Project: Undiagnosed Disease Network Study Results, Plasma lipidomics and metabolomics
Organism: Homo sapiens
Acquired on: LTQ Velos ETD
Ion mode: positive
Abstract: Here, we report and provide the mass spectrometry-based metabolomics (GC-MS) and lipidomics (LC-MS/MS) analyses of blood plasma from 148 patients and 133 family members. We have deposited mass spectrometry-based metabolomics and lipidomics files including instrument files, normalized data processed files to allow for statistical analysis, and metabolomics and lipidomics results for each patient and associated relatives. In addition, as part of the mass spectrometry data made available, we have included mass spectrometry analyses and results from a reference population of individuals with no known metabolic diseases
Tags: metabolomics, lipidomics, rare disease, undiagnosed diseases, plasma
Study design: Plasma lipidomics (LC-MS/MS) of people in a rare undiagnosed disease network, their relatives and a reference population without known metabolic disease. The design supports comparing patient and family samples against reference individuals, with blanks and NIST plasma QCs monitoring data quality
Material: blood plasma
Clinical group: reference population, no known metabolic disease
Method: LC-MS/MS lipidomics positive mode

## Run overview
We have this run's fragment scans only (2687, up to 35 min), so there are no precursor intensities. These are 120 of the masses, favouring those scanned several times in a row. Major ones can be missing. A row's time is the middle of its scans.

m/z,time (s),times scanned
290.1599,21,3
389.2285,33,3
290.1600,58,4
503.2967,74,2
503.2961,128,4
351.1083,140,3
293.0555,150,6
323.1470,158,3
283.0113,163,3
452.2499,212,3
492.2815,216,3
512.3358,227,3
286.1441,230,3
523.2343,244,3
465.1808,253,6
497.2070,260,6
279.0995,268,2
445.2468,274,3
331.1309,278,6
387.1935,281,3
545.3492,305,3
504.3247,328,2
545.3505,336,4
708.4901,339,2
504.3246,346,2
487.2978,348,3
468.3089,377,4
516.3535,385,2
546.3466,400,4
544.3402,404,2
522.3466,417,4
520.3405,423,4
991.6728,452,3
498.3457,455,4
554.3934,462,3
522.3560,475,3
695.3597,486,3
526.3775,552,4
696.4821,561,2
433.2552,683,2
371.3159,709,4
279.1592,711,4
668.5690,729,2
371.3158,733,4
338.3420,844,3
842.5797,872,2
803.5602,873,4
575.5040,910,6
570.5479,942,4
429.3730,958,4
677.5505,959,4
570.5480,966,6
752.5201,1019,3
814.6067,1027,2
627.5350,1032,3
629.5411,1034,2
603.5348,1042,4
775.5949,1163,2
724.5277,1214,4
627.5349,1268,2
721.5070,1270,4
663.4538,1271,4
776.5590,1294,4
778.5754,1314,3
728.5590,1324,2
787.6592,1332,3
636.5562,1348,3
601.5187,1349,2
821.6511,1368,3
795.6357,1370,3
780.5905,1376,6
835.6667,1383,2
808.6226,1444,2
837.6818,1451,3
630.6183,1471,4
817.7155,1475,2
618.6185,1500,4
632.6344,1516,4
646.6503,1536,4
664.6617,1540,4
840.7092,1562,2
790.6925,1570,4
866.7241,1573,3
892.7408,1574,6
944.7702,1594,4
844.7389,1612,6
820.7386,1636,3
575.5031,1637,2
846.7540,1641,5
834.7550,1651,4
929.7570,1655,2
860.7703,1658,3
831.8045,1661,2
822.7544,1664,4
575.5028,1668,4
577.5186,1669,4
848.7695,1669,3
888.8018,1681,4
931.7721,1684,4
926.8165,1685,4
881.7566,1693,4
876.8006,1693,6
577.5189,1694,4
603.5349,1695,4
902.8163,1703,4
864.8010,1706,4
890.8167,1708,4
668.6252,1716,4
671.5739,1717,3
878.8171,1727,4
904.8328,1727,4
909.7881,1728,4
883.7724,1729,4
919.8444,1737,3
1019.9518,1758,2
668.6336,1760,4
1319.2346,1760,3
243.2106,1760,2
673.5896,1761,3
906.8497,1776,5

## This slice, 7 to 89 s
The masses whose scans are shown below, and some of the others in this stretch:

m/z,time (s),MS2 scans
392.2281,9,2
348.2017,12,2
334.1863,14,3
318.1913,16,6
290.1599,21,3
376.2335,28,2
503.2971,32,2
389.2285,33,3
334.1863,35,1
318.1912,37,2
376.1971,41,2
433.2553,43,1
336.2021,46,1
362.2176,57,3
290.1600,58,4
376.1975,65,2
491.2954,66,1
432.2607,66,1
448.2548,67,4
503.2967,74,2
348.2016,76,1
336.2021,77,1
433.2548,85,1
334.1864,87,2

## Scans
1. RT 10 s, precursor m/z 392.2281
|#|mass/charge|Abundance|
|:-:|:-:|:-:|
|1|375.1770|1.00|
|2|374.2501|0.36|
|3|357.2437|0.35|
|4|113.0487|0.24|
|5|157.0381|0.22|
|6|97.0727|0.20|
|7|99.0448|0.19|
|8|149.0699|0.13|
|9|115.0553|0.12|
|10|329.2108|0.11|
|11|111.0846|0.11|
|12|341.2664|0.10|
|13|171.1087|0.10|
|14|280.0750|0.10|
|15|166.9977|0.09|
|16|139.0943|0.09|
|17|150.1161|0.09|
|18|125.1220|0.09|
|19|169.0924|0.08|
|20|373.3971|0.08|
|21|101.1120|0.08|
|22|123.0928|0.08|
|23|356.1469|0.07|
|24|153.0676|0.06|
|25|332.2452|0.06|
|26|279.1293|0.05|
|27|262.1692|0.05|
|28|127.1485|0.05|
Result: By mass alone: 127.1485 C9H19+, 99.0448 C5H7O2+.

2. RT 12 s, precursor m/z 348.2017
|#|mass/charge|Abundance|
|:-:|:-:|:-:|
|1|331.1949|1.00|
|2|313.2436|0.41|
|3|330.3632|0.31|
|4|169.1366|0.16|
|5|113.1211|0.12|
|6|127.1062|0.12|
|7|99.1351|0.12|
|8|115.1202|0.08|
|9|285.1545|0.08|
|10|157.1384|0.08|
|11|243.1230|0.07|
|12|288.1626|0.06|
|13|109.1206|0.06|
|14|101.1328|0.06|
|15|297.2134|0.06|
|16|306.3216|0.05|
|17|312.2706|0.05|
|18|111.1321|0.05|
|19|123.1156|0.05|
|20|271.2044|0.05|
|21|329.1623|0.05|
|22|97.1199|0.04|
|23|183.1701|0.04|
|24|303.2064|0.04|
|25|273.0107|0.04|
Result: Ion formula probably C16H30NO7+. This scan alone may not settle the call. Some main peaks are unassigned, so the spectrum may be mixed.

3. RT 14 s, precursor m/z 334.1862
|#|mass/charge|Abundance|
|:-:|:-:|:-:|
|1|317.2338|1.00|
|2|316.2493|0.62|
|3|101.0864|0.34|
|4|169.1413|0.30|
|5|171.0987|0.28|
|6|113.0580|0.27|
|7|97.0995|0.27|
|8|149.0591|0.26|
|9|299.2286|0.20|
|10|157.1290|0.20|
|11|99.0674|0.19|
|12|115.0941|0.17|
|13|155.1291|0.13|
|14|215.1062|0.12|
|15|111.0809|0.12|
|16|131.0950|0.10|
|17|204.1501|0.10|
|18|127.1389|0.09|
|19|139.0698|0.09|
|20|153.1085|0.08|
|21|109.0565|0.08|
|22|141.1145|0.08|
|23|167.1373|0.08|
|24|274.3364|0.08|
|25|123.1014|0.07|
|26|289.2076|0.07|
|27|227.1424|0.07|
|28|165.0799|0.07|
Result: By mass alone: 155.1291 C7H15N4+, 111.0809 C7H11O+.

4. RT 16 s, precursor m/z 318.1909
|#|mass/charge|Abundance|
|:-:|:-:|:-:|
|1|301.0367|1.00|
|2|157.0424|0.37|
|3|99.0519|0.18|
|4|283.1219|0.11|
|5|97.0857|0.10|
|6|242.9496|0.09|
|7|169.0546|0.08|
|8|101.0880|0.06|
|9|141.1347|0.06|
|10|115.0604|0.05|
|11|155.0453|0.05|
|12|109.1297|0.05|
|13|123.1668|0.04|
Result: Ion formula probably C15H28NO6+. This scan alone may not settle the call. Some main peaks are unassigned, so the spectrum may be mixed.

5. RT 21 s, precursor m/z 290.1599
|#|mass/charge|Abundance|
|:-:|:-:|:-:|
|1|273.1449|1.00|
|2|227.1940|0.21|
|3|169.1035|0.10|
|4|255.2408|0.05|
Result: The ion is C13H24NO6+. This scan alone may not settle the call. Some main peaks are unassigned, so the spectrum may be mixed.

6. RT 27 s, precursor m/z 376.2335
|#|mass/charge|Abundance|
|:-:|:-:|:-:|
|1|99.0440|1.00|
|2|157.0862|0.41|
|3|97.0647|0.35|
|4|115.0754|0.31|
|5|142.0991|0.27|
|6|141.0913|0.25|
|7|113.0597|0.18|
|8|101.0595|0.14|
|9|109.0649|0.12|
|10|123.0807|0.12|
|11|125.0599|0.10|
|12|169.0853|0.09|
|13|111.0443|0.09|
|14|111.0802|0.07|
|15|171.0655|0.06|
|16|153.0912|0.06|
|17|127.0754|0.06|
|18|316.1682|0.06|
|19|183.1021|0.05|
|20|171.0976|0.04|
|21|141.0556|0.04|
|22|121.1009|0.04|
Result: Ranked ion formulas (unconfirmed): C18H34NO7+ 0.83. Under C18H34NO7+: fragment formulas: 183.1021 C10H15O3+, 171.0655 C8H11O4+, 169.0853 C9H13O3+, 157.0862 C8H13O3+, 153.0912 C9H13O2+, 141.0913 C8H13O2+, 141.0556 C7H9O3+, 127.0754 C7H11O2+, 125.0599 C7H9O2+, 123.0807 C8H11O+, 121.1009 C9H13+, 115.0754 C6H11O2+, 113.0597 C6H9O2+, 111.0802 C7H11O+, 111.0443 C6H7O2+, 109.0649 C7H9O+, 101.0595 C5H9O2+, 99.0440 C5H7O2+, 97.0647 C6H9O+.

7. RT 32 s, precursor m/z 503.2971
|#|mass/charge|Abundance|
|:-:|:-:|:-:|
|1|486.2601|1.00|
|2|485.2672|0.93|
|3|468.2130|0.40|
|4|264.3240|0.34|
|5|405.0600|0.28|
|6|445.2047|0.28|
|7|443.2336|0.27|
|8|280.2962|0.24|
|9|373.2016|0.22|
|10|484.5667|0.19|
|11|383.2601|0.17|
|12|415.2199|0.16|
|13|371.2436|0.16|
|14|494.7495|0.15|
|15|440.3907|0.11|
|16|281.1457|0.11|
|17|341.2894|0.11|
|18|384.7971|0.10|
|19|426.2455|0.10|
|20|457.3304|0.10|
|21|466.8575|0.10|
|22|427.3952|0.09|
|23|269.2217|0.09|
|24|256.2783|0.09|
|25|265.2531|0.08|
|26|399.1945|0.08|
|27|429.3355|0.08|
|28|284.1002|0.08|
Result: Ion formula probably C27H44NaO7+. This scan alone may not settle the call.

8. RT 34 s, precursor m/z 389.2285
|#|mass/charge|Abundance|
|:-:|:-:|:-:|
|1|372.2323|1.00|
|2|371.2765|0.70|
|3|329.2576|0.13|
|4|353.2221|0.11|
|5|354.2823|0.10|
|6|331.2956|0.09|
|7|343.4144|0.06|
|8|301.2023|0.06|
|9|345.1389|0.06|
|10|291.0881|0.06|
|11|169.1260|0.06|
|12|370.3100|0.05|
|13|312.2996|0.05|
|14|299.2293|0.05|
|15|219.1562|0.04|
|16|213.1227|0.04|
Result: Ion formula probably C18H33N2O7+. Another ion of the same compound would help confirm this. Some main peaks are unassigned, so the spectrum may be mixed.

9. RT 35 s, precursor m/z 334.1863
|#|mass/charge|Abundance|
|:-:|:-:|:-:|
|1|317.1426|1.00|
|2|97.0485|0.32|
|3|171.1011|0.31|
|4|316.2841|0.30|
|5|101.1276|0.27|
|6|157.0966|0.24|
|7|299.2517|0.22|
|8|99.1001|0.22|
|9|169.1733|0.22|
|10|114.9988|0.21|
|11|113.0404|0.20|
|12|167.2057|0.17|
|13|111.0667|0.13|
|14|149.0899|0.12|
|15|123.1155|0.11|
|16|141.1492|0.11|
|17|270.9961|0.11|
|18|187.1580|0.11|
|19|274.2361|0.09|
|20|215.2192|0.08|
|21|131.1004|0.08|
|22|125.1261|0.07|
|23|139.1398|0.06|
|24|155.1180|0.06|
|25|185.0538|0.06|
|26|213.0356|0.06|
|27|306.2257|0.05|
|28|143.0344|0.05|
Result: Ion formula probably C15H28NO7+. This scan alone may not settle the call. Some main peaks are unassigned, so the spectrum may be mixed.

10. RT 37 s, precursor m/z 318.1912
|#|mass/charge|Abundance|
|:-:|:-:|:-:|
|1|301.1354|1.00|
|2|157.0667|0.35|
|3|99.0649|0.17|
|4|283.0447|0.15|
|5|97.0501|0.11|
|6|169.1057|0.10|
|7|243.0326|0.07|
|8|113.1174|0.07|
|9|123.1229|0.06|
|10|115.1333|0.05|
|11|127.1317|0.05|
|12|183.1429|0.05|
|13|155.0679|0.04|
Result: The ion is C15H28NO6+. This scan alone may not settle the call. Some main peaks are unassigned, so the spectrum may be mixed.

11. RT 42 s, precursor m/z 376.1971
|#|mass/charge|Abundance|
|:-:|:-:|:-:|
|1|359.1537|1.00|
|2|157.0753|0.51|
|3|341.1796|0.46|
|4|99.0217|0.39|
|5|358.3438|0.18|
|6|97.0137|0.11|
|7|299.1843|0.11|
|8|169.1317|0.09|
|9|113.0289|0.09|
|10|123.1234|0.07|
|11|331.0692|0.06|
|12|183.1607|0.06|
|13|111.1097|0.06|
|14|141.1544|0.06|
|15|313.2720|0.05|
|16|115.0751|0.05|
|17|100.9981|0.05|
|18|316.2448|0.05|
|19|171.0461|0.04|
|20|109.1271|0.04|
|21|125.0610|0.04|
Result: The ion is C17H30NO8+. This scan alone may not settle the call. Some main peaks are unassigned, so the spectrum may be mixed.

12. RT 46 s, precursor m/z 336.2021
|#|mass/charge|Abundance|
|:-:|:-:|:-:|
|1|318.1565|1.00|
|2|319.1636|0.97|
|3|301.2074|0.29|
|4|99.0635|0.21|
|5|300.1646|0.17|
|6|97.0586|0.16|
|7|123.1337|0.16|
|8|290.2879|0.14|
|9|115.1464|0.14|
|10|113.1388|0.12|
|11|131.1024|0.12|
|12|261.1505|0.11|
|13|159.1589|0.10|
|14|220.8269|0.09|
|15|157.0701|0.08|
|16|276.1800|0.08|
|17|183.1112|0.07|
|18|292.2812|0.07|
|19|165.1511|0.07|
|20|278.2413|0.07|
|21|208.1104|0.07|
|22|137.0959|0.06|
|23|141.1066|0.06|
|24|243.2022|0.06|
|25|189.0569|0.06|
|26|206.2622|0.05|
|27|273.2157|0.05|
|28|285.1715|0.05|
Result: Ion formula probably C15H30NO7+. Another ion of the same compound would help confirm this. Some main peaks are unassigned, so the spectrum may be mixed.

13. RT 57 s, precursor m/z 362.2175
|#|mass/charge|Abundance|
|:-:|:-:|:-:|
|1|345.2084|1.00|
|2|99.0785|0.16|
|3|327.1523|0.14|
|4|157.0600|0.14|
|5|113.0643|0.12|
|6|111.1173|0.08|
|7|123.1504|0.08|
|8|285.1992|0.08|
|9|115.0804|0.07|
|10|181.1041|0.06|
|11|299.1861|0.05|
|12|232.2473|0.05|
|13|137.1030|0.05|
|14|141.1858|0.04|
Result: The ion is C17H32NO7+. This scan alone may not settle the call. Some main peaks are unassigned, so the spectrum may be mixed.

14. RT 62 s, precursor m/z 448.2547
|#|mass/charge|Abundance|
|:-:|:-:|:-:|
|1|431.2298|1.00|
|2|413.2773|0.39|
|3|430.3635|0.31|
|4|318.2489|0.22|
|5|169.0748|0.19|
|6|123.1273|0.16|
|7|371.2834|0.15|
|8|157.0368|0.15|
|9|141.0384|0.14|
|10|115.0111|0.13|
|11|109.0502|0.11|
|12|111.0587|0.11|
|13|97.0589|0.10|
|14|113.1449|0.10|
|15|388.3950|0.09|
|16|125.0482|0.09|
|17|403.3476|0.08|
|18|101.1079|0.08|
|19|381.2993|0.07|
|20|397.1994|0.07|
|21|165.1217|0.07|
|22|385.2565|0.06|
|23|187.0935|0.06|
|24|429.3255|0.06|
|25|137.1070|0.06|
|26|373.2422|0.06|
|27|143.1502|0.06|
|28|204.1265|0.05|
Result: Losses from the precursor: NH3 to 431.2298. By mass alone: 137.1070 C8H13N2+, 101.1079 C5H13N2+.

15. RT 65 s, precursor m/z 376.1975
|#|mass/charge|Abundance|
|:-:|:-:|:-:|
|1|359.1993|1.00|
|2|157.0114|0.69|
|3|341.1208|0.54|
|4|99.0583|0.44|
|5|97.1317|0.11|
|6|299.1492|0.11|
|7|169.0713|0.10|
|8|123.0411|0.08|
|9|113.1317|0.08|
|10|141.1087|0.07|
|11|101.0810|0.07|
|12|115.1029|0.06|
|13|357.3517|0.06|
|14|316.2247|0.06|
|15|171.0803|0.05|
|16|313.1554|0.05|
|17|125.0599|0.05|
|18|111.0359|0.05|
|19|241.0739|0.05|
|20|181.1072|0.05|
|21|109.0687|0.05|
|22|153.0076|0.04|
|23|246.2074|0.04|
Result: Ion formula probably C17H30NO8+. This scan alone may not settle the call. Some main peaks are unassigned, so the spectrum may be mixed.

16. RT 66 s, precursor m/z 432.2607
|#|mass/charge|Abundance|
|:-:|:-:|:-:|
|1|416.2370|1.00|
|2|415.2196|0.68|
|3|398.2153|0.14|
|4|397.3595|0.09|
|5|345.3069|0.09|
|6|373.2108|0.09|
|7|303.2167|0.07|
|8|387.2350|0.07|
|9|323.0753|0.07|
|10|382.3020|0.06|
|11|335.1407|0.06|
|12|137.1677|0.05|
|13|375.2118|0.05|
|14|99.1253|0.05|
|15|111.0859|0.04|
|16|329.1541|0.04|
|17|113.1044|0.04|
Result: Ion formula probably C22H34N5O4+. This scan alone may not settle the call. Some main peaks are unassigned, so the spectrum may be mixed.

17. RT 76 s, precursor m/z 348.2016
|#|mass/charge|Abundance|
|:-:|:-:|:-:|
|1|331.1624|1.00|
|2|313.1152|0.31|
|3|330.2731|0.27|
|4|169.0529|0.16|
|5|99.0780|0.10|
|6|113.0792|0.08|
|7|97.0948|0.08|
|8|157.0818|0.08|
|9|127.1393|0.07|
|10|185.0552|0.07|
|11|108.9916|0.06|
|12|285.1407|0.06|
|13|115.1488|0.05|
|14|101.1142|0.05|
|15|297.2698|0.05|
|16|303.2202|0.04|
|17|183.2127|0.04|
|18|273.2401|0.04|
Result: Ion formula probably C16H30NO7+. This scan alone may not settle the call.

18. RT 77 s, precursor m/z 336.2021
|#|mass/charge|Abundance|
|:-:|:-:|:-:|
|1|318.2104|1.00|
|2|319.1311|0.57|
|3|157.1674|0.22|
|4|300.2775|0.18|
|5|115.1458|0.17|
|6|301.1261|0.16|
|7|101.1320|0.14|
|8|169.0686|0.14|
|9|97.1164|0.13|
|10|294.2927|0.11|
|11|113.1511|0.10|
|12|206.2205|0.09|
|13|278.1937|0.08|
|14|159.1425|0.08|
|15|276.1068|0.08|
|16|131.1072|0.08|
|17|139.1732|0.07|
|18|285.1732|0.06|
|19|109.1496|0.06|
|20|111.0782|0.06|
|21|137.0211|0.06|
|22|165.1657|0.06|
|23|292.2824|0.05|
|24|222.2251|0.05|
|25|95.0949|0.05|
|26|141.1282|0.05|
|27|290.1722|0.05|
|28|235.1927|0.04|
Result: By mass alone: 131.1072 C7H15O2+, 101.1320 C7H17+.

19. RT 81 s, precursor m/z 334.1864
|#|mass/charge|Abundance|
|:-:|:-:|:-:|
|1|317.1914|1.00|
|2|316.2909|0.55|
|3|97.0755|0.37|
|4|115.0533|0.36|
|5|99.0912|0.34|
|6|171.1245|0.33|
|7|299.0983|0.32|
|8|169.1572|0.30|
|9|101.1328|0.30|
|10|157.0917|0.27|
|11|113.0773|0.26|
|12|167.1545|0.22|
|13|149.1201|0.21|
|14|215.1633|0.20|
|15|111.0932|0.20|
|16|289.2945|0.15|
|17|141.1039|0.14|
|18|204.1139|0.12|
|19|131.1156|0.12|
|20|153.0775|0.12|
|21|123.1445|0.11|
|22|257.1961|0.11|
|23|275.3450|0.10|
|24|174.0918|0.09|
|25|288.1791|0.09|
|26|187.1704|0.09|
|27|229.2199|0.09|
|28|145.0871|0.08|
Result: By mass alone: 167.1545 C10H19N2+, 101.1328 C7H17+, 99.0912 C5H11N2+, 97.0755 C5H9N2+.

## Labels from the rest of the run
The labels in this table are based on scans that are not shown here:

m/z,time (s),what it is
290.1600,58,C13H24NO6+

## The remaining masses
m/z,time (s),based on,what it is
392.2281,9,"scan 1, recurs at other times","unknown (perhaps background, or a peak's tail)"
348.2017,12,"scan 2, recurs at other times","tentatively C16H30NO7+ (the spectrum may be mixed) (perhaps background, or a peak's tail)"
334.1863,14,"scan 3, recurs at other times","unknown (perhaps background, or a peak's tail)"
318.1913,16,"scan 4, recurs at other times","tentatively C15H28NO6+ (the spectrum may be mixed) (perhaps background, or a peak's tail)"
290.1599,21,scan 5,probably C13H24NO6+ (the spectrum may be mixed)
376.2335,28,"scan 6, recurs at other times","unknown (perhaps background, or a peak's tail)"
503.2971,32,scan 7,tentatively C27H44NaO7+
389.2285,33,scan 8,tentatively C18H33N2O7+ (the spectrum may be mixed)
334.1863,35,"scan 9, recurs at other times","tentatively C15H28NO7+ (the spectrum may be mixed) (perhaps background, or a peak's tail)"
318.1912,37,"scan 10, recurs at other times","probably C15H28NO6+ (the spectrum may be mixed) (perhaps background, or a peak's tail)"
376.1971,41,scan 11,probably C17H30NO8+ (the spectrum may be mixed)
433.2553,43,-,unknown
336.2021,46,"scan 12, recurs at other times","tentatively C15H30NO7+ (the spectrum may be mixed) (perhaps background, or a peak's tail)"
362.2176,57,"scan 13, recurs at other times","probably C17H32NO7+ (the spectrum may be mixed) (perhaps background, or a peak's tail)"
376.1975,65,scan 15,tentatively C17H30NO8+ (the spectrum may be mixed)
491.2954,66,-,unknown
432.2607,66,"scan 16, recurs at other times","tentatively C22H34N5O4+ (the spectrum may be mixed) (perhaps background, or a peak's tail)"
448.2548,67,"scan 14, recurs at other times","unknown (perhaps background, or a peak's tail)"
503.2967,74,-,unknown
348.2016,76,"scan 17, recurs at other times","tentatively C16H30NO7+ (perhaps background, or a peak's tail)"
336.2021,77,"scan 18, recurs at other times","unknown (perhaps background, or a peak's tail)"
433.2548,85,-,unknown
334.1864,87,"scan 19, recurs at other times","unknown (perhaps background, or a peak's tail)"